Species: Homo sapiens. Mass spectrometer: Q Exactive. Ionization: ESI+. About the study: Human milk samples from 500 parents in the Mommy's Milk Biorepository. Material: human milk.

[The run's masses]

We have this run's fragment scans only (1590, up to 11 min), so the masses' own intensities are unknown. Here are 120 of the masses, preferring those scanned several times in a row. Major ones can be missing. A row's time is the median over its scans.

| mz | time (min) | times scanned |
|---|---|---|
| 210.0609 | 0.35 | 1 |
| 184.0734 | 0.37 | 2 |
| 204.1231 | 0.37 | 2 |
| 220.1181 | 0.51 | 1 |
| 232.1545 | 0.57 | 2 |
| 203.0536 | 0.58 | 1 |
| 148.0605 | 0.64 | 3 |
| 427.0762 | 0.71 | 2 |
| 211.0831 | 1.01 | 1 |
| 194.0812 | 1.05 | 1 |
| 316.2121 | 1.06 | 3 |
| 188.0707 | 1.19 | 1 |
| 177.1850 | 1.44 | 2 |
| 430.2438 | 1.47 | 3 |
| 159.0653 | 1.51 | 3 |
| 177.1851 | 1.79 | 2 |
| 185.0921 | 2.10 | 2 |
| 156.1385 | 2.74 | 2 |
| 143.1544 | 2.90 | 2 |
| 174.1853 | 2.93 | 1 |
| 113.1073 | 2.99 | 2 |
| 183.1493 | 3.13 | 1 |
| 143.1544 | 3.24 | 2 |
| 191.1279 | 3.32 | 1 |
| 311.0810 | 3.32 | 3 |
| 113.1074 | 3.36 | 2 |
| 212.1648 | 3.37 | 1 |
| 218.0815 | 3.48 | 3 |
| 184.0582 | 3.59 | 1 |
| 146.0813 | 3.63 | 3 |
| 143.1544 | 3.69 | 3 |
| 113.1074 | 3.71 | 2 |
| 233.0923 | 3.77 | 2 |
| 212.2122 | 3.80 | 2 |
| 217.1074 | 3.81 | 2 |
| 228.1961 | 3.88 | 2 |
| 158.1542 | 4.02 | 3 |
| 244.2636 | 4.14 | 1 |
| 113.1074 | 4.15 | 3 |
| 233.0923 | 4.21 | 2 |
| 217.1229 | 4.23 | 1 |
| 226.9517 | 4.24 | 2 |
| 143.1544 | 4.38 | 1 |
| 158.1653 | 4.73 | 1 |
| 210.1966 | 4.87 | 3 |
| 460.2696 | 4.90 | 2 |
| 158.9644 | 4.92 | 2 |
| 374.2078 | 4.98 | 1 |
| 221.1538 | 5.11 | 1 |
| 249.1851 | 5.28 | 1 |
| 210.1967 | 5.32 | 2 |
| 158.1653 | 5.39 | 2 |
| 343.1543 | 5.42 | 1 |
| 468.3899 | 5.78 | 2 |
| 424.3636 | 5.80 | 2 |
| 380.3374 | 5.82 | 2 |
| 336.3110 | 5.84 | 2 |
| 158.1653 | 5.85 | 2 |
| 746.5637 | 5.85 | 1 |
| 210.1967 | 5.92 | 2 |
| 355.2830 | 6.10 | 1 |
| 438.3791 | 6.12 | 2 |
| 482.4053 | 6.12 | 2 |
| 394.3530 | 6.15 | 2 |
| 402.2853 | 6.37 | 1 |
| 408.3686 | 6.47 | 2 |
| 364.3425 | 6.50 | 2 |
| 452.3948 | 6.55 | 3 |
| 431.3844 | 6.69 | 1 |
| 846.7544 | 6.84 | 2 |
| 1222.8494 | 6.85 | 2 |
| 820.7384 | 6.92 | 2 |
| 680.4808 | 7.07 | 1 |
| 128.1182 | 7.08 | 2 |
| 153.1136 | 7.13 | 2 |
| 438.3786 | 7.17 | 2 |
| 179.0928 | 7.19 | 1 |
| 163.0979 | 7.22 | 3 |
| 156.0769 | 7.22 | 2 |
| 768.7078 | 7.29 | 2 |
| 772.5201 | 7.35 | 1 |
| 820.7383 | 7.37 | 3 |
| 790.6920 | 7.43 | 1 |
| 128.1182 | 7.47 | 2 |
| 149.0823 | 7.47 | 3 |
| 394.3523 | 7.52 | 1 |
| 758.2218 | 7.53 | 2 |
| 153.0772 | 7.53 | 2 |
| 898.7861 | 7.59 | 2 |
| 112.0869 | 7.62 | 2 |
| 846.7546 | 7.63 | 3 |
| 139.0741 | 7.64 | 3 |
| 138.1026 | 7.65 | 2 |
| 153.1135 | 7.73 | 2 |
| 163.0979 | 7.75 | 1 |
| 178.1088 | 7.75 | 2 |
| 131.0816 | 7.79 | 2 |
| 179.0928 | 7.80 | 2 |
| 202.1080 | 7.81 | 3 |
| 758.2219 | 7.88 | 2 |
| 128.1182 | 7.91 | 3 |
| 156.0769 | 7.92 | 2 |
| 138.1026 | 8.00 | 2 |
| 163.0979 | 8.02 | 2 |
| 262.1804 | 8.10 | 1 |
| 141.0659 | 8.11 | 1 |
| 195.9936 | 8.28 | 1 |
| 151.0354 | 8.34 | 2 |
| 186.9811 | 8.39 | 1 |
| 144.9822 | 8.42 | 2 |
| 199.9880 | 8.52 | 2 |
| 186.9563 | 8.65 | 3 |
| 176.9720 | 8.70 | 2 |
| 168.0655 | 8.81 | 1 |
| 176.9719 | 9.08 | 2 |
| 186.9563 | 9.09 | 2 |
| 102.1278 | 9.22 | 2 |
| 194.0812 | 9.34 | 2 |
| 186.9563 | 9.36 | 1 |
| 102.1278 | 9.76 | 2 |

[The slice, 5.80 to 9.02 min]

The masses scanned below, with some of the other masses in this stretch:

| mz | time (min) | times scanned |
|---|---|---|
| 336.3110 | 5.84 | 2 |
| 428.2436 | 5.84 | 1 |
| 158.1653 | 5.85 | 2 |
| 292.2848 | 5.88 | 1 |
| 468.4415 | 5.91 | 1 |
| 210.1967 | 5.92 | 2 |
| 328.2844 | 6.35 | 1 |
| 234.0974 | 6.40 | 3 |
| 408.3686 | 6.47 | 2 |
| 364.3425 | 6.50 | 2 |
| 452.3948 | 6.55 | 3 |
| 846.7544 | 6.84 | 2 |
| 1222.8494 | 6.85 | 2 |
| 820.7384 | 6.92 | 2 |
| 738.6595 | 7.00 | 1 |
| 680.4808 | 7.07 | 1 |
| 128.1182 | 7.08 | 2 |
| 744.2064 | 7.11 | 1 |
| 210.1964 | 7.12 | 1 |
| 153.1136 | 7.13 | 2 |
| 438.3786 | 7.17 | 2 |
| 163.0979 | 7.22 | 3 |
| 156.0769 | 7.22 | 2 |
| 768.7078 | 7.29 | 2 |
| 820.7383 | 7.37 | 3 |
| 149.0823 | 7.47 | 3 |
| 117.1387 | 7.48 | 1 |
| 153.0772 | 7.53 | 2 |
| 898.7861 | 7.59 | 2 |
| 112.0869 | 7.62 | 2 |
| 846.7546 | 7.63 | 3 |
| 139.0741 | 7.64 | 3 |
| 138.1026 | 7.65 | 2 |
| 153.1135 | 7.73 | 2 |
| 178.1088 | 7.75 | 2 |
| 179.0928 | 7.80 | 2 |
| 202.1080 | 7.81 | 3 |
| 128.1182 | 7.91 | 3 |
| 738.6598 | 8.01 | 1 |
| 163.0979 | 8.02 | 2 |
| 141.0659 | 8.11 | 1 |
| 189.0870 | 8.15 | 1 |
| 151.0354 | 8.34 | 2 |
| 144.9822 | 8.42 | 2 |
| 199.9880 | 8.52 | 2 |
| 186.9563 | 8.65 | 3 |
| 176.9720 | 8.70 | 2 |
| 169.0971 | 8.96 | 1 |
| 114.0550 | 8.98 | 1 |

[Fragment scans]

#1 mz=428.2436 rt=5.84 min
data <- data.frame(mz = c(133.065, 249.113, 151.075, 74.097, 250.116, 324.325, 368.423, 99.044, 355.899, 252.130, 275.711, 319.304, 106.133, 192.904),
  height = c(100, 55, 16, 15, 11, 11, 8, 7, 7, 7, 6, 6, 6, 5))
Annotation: Tentative composition C25H34NO5+.
Assigned peaks: 249.113 C14H17O4+; 151.075 C9H11O2+; 133.065 C9H9O+; 99.044 C5H7O2+

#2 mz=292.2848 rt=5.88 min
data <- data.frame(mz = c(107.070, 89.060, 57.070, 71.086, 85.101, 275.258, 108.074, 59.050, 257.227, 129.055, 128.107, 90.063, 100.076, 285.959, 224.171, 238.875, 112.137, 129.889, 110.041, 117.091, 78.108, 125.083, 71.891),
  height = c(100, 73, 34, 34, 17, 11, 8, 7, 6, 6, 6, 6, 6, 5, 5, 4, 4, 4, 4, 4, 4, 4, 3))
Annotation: Composition C16H38NO3+; not identified further. Likely class: Organooxygen compounds.
Assigned peaks: 275.258 C16H35O3+ (NH3 lost); 117.091 C6H13O2+; 107.070 C4H11O3+; 85.101 C6H13+; 71.086 C5H11+; 59.050 C3H7O+; 57.070 C4H9+

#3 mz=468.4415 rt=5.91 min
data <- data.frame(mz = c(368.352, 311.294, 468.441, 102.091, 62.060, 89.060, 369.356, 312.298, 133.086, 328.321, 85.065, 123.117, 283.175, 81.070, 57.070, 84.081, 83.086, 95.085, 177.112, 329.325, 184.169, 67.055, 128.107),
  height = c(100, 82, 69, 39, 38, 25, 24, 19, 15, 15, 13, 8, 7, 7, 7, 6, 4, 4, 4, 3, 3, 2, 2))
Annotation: Ion C29H58NO3+, likely [M+H]+ of C29H57NO3; structure open.
Assigned peaks: 468.441 precursor; 368.352 C23H46NO2+; 328.321 C20H42NO2+; 311.294 C20H39O2+; 123.117 C9H15+; 102.091 C5H12NO+; 85.065 C5H9O+; 84.081 C5H10N+; 81.070 C6H9+; 62.060 C2H8NO+; 57.070 C4H9+
Candidates for C29H57NO3 [M+H]+, with the chance of each: 49% CCCCCCCCCCCCCCCCCC(=O)OCCN1C(C)(C)CC(O)CC1(C)C; 51% something else

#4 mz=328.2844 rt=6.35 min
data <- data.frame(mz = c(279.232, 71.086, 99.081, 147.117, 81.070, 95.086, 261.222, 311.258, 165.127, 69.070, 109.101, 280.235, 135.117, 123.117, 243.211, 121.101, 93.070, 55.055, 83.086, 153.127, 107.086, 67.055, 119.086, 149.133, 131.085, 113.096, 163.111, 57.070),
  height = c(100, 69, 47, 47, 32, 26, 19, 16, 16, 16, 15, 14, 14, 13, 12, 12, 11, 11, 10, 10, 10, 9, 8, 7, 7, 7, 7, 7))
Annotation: Composition C19H38NO3+; not identified further.
Assigned peaks: 311.258 C19H35O3+ (NH3 lost); 279.232 C18H31O2+; 261.222 C18H29O+; 243.211 C18H27+; 165.127 C11H17O+; 163.111 C11H15O+; 153.127 C10H17O+; 149.133 C11H17+; 147.117 C11H15+; 135.117 C10H15+; 131.085 C10H11+; 123.117 C9H15+; 121.101 C9H13+; 119.086 C9H11+; 113.096 C7H13O+; 109.101 C8H13+; 107.086 C8H11+; 99.081 C6H11O+; 95.086 C7H11+; 93.070 C7H9+; 83.086 C6H11+; 81.070 C6H9+; 71.086 C5H11+; 69.070 C5H9+; 67.055 C5H7+; 57.070 C4H9+; 55.055 C4H7+

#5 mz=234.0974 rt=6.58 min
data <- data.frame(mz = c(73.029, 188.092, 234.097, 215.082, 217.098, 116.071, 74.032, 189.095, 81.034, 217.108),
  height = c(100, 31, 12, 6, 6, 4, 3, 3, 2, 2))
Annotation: Ion C9H16NO6+, likely [M+H]+ of C9H15NO6; structure open. Likely class: Carboxylic acids and derivatives. This scan alone may not settle the call.
Assigned peaks: 234.097 precursor; 188.092 C8H14NO4+ (CH2O2 lost); 116.071 C5H10NO2+; 73.029 C3H5O2+
Candidates for C9H15NO6 [M+H]+, with the chance of each: 41% 2-[bis(2-formyloxyethyl)amino]ethyl formate, O=COCCN(CCOC=O)CCOC=O; 4% 3-[bis(2-formyloxyethyl)amino]propanoic acid, O=COCCN(CCOC=O)CCC(=O)O; 55% something else

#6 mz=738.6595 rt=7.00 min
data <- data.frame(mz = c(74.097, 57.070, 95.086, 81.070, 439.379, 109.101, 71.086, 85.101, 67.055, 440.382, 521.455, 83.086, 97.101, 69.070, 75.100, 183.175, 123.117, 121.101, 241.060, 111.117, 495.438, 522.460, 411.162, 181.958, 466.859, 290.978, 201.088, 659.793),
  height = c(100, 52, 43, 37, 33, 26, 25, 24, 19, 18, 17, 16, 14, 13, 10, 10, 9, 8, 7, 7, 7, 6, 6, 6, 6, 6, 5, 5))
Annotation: Composition C45H88NO6+; not identified further.
Assigned peaks: 521.455 C33H61O4+; 439.379 C27H51O4+; 183.175 C12H23O+; 123.117 C9H15+; 121.101 C9H13+; 111.117 C8H15+; 109.101 C8H13+; 97.101 C7H13+; 95.086 C7H11+; 85.101 C6H13+; 83.086 C6H11+; 81.070 C6H9+; 71.086 C5H11+; 69.070 C5H9+; 67.055 C5H7+; 57.070 C4H9+

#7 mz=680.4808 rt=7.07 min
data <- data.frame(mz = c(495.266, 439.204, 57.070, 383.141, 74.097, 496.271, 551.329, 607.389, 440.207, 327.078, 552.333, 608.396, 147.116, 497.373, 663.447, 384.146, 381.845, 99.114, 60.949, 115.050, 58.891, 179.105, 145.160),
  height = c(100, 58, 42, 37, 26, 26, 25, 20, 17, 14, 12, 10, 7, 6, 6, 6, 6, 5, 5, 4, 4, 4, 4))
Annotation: Composition C42H67NO4P+; not identified further.
Assigned peaks: 551.329 C34H48O4P+; 495.266 C30H40O4P+; 439.204 C26H32O4P+; 383.141 C22H24O4P+; 327.078 C18H16O4P+; 147.116 C11H15+; 57.070 C4H9+

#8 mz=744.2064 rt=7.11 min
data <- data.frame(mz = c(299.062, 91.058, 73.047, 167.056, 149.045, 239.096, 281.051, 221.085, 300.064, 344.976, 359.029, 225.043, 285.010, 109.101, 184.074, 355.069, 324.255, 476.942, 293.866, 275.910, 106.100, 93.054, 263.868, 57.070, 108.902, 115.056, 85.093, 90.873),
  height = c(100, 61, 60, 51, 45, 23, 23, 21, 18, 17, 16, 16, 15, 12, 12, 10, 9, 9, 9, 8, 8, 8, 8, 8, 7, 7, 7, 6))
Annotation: Fragments with one fitting formula: 149.045 C5H9O5+, 109.101 C8H13+, 93.054 C3H9O3+, 57.070 C4H9+.

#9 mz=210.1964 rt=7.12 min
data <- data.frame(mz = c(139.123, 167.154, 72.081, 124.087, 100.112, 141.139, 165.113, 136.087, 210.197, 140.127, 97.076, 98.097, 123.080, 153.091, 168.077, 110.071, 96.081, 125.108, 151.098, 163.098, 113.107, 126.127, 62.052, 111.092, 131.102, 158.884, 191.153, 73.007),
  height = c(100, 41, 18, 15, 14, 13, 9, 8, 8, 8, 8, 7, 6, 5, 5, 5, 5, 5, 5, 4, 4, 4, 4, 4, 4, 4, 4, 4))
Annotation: Composition C12H24N3+; not identified further.
Assigned peaks: 210.197 precursor; 167.154 C10H19N2+ (C2H5N lost); 141.139 C8H17N2+ (C4H7N lost); 139.123 C8H15N2+ (C4H9N lost); 125.108 C7H13N2+ (C5H11N lost); 124.087 C6H10N3+ (C6H14 lost); 110.071 C5H8N3+; 100.112 C6H14N+; 98.097 C6H12N+; 97.076 C5H9N2+; 96.081 C6H10N+; 72.081 C4H10N+

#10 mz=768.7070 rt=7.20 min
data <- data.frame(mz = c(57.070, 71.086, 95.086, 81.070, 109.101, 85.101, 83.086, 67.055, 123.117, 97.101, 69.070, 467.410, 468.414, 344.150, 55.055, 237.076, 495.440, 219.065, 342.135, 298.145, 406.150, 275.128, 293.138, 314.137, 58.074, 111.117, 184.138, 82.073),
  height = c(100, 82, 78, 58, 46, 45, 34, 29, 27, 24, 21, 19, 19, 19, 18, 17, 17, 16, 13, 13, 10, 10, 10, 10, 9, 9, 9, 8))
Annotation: Tentative composition C47H94NO6+.
Assigned peaks: 495.440 C31H59O4+; 467.410 C29H55O4+; 123.117 C9H15+; 111.117 C8H15+; 109.101 C8H13+; 97.101 C7H13+; 95.086 C7H11+; 85.101 C6H13+; 83.086 C6H11+; 81.070 C6H9+; 71.086 C5H11+; 69.070 C5H9+; 67.055 C5H7+; 57.070 C4H9+; 55.055 C4H7+

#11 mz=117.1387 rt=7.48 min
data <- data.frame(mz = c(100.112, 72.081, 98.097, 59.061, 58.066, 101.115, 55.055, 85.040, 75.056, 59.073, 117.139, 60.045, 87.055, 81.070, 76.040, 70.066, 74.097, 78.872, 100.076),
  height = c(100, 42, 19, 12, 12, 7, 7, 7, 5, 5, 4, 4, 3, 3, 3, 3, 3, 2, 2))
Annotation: Ion C6H17N2+, likely [M+H]+ of C6H16N2; structure open.
Assigned peaks: 117.139 precursor; 100.112 C6H14N+ (NH3 lost); 72.081 C4H10N+ (C2H7N lost); 59.061 C2H7N2+ (C4H10 lost); 58.066 C3H8N+ (C3H9N lost); 55.055 C4H7+

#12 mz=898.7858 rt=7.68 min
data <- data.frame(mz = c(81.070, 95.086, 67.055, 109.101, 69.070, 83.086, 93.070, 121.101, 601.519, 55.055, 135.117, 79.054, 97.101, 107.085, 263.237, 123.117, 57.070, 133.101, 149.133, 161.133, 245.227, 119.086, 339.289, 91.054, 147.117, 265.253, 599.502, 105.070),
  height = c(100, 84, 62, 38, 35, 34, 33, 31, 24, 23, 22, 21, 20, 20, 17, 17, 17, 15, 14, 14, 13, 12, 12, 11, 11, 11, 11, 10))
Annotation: triacylglycerol; TG 54:5; C57H100O6; [M+NH4]+. Sum composition; the individual chains are not resolved.
Assigned peaks: 601.519 C39H69O4+; 599.502 C39H67O4+; 339.289 C21H39O3+; 265.253 C18H33O+; 263.237 C18H31O+; 245.227 C18H29+; 161.133 C12H17+; 149.133 C11H17+; 147.117 C11H15+; 135.117 C10H15+; 133.101 C10H13+; 123.117 C9H15+; 121.101 C9H13+; 119.086 C9H11+; 109.101 C8H13+; 107.085 C8H11+; 105.070 C8H9+; 97.101 C7H13+; 95.086 C7H11+; 93.070 C7H9+; 91.054 C7H7+; 83.086 C6H11+; 81.070 C6H9+; 79.054 C6H7+; 69.070 C5H9+; 67.055 C5H7+; 57.070 C4H9+; 55.055 C4H7+

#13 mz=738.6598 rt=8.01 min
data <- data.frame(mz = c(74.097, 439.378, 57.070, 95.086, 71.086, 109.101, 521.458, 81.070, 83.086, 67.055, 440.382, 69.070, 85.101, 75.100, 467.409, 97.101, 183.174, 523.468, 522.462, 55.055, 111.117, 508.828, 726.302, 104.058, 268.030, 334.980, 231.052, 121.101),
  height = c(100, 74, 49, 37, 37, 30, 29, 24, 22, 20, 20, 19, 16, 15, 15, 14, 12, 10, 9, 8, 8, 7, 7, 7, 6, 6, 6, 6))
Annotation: Composition C45H88NO6+; not identified further.
Assigned peaks: 521.458 C33H61O4+; 467.409 C29H55O4+; 439.378 C27H51O4+; 183.174 C12H23O+; 121.101 C9H13+; 111.117 C8H15+; 109.101 C8H13+; 97.101 C7H13+; 95.086 C7H11+; 85.101 C6H13+; 83.086 C6H11+; 81.070 C6H9+; 71.086 C5H11+; 69.070 C5H9+; 67.055 C5H7+; 57.070 C4H9+; 55.055 C4H7+

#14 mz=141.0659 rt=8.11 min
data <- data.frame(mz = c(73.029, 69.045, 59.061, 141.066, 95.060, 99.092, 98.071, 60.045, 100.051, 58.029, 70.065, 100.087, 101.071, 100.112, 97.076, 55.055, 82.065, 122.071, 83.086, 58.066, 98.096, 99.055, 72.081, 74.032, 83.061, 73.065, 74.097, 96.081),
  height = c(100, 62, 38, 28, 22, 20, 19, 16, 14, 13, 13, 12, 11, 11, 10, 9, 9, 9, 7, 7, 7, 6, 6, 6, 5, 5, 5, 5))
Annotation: Ion C6H9N2O2+, likely [M+H]+ of C6H8N2O2; structure open.
Assigned peaks: 141.066 precursor; 99.055 C4H7N2O+ (C2H2O lost); 97.076 C5H9N2+ (CO2 lost); 95.060 C5H7N2+ (CH2O2 lost); 83.061 C4H7N2+ (C2H2O2 lost); 82.065 C5H8N+ (CHNO2 lost); 73.065 C4H9O+ (C2N2O lost); 73.029 C3H5O2+ (C3H4N2 lost); 70.065 C4H8N+ (C2HNO2 lost); 69.045 C3H5N2+ (C3H4O2 lost); 60.045 C2H6NO+ (C4H3NO lost); 59.061 C2H7N2+ (C4H2O2 lost); 58.066 C3H8N+ (C3HNO2 lost); 58.029 C2H4NO+ (C4H5NO lost); 55.055 C4H7+ (C2H2N2O2 lost)

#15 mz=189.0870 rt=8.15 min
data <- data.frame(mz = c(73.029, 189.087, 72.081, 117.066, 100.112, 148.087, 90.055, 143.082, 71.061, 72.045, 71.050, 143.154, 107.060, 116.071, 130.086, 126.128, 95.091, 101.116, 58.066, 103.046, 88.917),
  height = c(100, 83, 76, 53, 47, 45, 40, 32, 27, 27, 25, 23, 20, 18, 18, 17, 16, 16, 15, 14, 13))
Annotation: Composition C7H13N2O4+; not identified further. Likely class: Carboxylic acids and derivatives.
Assigned peaks: 189.087 precursor; 143.082 C6H11N2O2+ (CH2O2 lost); 130.086 C6H12NO2+ (CHNO2 lost); 117.066 C4H9N2O2+ (C3H4O2 lost); 116.071 C5H10NO2+ (C2H3NO2 lost); 107.060 C6H7N2+; 90.055 C3H8NO2+ (C4H5NO2 lost); 73.029 C3H5O2+; 72.081 C4H10N+; 72.045 C3H6NO+; 71.061 C3H7N2+; 71.050 C4H7O+; 58.066 C3H8N+

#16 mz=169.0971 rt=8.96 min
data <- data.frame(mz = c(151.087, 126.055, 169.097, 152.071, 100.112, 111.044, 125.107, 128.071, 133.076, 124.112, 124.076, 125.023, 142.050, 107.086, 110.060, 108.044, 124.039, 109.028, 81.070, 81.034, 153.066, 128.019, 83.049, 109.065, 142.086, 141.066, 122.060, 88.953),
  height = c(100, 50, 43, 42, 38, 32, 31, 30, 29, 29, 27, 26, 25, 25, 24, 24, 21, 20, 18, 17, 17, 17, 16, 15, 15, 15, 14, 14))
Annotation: Composition C8H13N2O2+; not identified further.
Assigned peaks: 169.097 precursor; 153.066 C7H9N2O2+ (CH4 lost); 152.071 C8H10NO2+ (NH3 lost); 151.087 C8H11N2O+ (H2O lost); 142.086 C7H12NO2+ (HCN lost); 141.066 C6H9N2O2+ (C2H4 lost); 133.076 C8H9N2+ (2 H2O lost); 128.071 C6H10NO2+ (C2H3N lost); 126.055 C6H8NO2+ (C2H5N lost); 125.107 C7H13N2+ (CO2 lost); 124.076 C7H10NO+ (CH3NO lost); 124.039 C6H6NO2+ (C2H7N lost); 122.060 C7H8NO+ (CH5NO lost); 111.044 C6H7O2+ (C2H6N2 lost); 110.060 C6H8NO+ (C2H5NO lost); 109.065 C7H9O+ (CH4N2O lost); 109.028 C6H5O2+ (C2H8N2 lost); 108.044 C6H6NO+ (C2H7NO lost); 83.049 C5H7O+ (C3H6N2O lost); 81.070 C6H9+ (C2H4N2O2 lost); 81.034 C5H5O+ (C3H8N2O lost)

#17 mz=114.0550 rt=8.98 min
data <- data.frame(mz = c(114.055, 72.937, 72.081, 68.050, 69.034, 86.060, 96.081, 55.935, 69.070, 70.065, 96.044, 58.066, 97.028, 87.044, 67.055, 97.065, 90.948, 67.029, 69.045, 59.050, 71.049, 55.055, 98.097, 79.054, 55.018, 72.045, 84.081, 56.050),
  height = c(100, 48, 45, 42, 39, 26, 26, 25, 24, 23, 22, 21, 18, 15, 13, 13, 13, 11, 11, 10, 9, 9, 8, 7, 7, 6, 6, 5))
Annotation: Ion C5H8NO2+, likely [M+H]+ of C5H7NO2; structure open.

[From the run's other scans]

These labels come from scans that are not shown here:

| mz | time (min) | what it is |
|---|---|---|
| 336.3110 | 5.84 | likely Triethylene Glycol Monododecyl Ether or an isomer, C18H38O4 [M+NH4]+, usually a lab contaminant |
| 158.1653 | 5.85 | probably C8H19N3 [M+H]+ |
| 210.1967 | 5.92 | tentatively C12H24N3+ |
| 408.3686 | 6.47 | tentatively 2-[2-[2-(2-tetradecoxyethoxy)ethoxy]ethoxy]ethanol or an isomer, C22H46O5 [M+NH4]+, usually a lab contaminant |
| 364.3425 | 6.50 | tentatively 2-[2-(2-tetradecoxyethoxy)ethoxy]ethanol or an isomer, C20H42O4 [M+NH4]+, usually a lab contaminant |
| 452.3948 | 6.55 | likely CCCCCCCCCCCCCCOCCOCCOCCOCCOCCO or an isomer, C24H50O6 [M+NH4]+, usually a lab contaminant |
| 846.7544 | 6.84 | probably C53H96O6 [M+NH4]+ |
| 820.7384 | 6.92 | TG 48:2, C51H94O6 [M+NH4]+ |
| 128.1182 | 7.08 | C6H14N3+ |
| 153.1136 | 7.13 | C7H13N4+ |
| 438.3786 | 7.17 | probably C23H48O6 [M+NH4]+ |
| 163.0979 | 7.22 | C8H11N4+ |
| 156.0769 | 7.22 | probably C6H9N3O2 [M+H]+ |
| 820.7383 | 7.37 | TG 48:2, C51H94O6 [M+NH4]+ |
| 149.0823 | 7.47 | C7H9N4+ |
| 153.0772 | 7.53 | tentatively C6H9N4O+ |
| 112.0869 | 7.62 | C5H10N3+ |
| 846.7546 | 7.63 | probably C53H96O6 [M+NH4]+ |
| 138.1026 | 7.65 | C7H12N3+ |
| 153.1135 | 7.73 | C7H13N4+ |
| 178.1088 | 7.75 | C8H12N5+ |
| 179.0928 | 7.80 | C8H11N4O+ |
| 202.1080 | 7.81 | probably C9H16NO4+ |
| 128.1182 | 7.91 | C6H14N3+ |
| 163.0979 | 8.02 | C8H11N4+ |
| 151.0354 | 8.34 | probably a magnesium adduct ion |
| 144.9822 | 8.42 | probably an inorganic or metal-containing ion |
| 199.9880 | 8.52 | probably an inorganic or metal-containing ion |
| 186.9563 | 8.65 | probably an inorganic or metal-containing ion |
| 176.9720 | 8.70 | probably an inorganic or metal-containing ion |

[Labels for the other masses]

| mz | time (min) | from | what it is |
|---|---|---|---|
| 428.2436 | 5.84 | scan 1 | tentatively C25H34NO5+ |
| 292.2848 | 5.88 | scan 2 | C16H38NO3+, in a PEG-type series, so probably a contaminant |
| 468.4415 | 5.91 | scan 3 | probably C29H57NO3 [M+H]+ |
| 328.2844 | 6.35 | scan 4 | C19H38NO3+ |
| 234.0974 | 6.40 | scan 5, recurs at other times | probably C9H15NO6 [M+H]+ (perhaps background, or a peak's tail) |
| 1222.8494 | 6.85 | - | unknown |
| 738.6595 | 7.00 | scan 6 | C45H88NO6+ |
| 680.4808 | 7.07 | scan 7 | C42H67NO4P+ |
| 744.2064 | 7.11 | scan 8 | unknown |
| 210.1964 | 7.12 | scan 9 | C12H24N3+ |
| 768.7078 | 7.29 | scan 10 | tentatively C47H94NO6+ |
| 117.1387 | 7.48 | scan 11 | probably C6H16N2 [M+H]+ |
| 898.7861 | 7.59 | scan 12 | TG 54:5, C57H100O6 [M+NH4]+ |
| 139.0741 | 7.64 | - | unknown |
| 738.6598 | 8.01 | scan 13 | C45H88NO6+ |
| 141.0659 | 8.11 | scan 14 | probably C6H8N2O2 [M+H]+ |
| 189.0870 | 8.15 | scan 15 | C7H13N2O4+ |
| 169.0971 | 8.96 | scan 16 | C8H13N2O2+ |
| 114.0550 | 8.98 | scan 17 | probably C5H7NO2 [M+H]+ |